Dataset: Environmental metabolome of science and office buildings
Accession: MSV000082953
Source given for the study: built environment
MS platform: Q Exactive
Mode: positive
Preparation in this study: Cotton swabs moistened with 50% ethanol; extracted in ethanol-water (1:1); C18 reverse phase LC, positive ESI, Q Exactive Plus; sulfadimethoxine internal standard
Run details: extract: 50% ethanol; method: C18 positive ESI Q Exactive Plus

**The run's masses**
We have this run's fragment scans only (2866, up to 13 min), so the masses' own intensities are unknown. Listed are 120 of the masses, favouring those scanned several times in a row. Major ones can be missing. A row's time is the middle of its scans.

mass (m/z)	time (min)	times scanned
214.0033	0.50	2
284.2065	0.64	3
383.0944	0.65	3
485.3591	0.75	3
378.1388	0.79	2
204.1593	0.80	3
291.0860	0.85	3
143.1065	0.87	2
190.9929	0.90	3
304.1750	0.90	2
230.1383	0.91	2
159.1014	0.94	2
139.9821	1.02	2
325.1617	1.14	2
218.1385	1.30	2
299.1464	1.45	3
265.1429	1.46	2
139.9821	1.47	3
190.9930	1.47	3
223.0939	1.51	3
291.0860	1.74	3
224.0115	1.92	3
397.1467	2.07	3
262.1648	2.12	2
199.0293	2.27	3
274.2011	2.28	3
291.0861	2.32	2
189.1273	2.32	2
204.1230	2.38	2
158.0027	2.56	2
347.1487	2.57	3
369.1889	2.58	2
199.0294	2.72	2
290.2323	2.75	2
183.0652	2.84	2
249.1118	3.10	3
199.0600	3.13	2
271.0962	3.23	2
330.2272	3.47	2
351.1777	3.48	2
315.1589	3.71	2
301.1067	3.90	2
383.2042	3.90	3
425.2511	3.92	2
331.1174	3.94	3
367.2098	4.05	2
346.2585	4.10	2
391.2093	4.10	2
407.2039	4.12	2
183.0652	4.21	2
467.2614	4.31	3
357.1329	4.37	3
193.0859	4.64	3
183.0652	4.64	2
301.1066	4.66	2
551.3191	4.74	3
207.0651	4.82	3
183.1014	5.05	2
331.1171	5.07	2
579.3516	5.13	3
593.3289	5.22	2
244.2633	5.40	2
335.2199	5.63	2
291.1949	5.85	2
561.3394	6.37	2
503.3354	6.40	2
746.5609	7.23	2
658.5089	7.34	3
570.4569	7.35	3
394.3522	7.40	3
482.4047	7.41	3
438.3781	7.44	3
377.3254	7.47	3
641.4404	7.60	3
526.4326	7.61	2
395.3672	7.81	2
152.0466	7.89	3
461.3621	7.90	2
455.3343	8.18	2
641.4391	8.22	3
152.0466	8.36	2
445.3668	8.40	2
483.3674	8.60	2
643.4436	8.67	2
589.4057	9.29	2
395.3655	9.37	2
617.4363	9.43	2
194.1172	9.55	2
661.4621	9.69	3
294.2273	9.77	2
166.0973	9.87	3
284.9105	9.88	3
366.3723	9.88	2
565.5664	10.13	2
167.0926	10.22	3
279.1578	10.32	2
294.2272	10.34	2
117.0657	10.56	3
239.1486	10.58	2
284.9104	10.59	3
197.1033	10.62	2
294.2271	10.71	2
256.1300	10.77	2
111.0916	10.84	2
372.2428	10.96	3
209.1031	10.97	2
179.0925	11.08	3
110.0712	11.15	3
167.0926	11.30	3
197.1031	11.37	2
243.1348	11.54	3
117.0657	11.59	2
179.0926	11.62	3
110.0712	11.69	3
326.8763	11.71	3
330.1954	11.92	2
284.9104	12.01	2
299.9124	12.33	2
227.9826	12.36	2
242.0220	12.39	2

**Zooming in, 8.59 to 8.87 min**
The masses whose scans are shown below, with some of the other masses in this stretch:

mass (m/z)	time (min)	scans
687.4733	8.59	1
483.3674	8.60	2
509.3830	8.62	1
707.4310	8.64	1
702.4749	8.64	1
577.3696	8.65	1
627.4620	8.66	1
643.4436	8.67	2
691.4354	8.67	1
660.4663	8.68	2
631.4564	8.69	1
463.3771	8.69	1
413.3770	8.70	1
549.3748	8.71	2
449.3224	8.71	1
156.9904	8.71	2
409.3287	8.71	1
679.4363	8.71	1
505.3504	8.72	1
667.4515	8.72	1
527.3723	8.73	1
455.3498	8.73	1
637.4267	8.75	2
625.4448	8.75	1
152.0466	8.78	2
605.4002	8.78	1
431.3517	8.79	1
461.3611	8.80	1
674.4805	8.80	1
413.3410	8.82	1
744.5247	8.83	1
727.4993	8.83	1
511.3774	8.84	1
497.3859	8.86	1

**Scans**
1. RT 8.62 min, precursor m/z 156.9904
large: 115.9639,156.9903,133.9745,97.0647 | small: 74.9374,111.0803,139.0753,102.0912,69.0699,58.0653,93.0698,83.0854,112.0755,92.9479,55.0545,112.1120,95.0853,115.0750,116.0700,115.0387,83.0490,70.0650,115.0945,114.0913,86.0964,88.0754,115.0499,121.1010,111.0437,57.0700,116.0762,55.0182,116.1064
Reads as inorganic or metal-containing ion. A better scan would help confirm this. Estimated probability 0.78.

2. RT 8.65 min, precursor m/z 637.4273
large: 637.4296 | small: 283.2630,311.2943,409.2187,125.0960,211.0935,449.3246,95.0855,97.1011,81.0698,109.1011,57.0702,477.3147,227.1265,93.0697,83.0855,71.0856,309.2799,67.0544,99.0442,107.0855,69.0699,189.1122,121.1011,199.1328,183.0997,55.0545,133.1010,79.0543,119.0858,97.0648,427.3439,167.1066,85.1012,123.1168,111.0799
Ion C34H62NaO9+, likely [M+Na]+ of C34H62O9; structure open. Estimated probability 0.93. Class: Fatty Acyls.

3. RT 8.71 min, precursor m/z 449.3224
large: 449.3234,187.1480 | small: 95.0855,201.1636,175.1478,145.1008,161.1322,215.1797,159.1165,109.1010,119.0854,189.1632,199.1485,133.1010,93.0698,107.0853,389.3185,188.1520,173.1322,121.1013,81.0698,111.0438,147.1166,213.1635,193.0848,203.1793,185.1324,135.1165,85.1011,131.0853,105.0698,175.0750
Best ion formula, uncertain: C25H46NaO5+. A better scan would help confirm this. Estimated probability 0.76.

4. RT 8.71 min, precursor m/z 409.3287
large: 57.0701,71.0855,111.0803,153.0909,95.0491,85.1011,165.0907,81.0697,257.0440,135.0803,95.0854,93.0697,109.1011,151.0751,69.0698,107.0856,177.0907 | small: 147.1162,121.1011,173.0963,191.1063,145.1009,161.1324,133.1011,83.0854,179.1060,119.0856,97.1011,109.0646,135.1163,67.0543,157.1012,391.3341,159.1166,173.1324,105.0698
By mass alone: 111.0803 C7H11O+, 95.0491 C6H7O+, 85.1011 C6H13+, 71.0855 C5H11+, 57.0701 C4H9+. Formula candidates: C23H46NaO4+, score 0.08.

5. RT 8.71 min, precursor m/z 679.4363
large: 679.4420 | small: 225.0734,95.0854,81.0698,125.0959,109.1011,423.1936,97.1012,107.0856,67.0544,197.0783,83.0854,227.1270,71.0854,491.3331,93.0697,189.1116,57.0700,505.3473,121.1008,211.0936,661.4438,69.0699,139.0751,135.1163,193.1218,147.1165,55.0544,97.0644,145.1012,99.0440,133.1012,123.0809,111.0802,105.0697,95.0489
Best ion formula, uncertain: C36H64NaO10+.

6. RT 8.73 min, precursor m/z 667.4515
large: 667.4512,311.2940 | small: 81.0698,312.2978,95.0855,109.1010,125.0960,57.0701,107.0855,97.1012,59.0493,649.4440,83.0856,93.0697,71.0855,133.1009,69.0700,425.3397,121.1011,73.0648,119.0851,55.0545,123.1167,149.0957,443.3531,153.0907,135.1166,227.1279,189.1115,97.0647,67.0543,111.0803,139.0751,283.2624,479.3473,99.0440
By mass alone: 109.1010 C8H13+, 107.0855 C8H11+, 95.0855 C7H11+, 81.0698 C6H9+, 57.0701 C4H9+. Formula candidates: C36H63N2O9+, score 0.46; C34H68O10P+, score 0.40; C39H64NaO7+, score 0.12.

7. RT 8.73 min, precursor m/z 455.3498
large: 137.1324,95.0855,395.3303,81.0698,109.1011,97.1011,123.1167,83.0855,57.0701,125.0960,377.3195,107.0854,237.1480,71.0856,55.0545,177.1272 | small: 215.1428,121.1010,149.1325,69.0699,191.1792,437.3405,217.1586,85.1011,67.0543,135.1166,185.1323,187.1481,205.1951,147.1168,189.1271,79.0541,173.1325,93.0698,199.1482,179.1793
Level 3: related to the [M+H-H2O]+ ion of Platanic acid, CC(=O)C1CCC2(C(=O)O)CCC3(C)C(CCC4C5(C)CCC(O)C(C)(C)C5CCC43C)C12, with +CH2 (+14.0157 Da). (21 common, 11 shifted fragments) Ion formula C30H47O3+. The link is tentative.

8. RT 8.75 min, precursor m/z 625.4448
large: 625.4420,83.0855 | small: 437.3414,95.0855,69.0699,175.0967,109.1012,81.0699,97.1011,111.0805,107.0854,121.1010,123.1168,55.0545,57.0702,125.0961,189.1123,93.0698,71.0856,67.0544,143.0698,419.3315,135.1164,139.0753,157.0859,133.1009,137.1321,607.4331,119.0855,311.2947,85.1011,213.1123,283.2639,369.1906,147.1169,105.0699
Formula C39H60O6 ([M+H]+), rings plus double bonds: 10. No structure assigned.

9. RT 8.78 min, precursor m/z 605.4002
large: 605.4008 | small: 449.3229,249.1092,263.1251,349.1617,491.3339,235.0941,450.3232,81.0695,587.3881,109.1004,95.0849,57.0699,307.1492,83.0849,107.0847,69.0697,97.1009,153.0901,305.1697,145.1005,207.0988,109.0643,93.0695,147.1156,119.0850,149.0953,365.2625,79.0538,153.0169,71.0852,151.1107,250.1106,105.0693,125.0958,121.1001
Mass differences fit H2O to 587.3881. Best ion formula, uncertain: C33H58NaO8+. Estimated probability 0.59.

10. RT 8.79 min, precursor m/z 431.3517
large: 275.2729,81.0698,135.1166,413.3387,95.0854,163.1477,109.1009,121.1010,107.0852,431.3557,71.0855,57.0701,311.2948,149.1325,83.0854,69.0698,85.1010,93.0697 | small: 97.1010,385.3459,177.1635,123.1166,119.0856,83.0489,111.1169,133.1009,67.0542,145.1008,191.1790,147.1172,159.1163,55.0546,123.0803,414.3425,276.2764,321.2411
Composition C28H47O3+; not identified further. Estimated probability 1.00.

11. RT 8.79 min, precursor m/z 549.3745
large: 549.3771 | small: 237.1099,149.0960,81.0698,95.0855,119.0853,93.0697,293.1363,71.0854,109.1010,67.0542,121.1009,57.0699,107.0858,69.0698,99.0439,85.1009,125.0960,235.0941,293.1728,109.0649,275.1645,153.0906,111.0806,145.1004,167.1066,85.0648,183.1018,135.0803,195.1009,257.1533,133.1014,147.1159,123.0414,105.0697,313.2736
Best ion formula, uncertain: C30H54NaO7+. Estimated probability 0.72.

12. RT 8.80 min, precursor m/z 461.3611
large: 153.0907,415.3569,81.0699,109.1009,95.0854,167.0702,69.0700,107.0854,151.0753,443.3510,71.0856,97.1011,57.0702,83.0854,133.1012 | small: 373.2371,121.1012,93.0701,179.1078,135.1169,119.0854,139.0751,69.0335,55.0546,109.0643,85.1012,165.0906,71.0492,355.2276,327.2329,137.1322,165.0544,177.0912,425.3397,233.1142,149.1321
Composition C29H49O4+; not identified further. Estimated probability 0.99.

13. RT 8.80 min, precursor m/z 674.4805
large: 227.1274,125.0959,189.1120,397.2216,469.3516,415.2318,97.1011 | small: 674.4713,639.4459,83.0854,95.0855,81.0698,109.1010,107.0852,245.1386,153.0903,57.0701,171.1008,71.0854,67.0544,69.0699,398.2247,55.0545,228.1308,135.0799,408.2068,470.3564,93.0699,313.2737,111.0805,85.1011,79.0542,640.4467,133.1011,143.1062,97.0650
Best ion formula, uncertain: C36H68NO10+.

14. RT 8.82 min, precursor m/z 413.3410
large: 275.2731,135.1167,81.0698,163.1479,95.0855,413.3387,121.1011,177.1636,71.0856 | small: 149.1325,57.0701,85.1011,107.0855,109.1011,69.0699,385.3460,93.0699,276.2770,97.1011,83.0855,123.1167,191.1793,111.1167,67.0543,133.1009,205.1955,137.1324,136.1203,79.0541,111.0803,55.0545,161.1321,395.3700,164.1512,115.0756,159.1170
Composition C28H45O2+; not identified further. Estimated probability 0.96.

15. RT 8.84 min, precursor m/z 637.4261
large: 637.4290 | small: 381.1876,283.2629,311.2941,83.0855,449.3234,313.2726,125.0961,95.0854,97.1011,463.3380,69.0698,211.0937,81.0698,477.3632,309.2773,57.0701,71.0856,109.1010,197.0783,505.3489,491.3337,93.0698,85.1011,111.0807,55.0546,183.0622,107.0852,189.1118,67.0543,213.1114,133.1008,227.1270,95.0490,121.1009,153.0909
Ion C34H62NaO9+, likely [M+Na]+ of C34H62O9; structure open. A better scan would help confirm this. Estimated probability 0.82.

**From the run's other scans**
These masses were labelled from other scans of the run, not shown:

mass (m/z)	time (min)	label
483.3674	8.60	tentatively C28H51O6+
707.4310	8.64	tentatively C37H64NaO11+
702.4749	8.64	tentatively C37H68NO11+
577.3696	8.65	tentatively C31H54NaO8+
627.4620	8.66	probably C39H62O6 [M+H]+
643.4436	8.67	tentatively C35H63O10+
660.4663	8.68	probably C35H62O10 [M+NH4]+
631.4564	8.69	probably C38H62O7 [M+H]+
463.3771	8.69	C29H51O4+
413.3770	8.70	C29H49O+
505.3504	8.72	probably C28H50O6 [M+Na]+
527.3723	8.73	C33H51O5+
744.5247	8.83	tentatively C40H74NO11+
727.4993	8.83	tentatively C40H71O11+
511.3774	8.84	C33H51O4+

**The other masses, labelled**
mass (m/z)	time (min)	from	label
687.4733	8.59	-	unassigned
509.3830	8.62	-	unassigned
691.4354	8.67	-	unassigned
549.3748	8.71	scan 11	tentatively C30H54NaO7+
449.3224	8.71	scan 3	tentatively C25H46NaO5+
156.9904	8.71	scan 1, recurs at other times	probably an inorganic or metal-containing ion (perhaps background, or a peak's tail)
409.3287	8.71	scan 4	unassigned
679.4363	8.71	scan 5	tentatively C36H64NaO10+
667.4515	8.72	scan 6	unassigned
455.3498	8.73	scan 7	C30H47O3+
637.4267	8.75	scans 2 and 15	probably C34H62O9 [M+Na]+
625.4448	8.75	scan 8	probably C39H60O6 [M+H]+
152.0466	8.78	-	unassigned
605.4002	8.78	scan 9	tentatively C33H58NaO8+
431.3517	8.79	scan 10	C28H47O3+
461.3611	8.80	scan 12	C29H49O4+
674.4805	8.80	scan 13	tentatively C36H68NO10+
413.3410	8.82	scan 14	C28H45O2+
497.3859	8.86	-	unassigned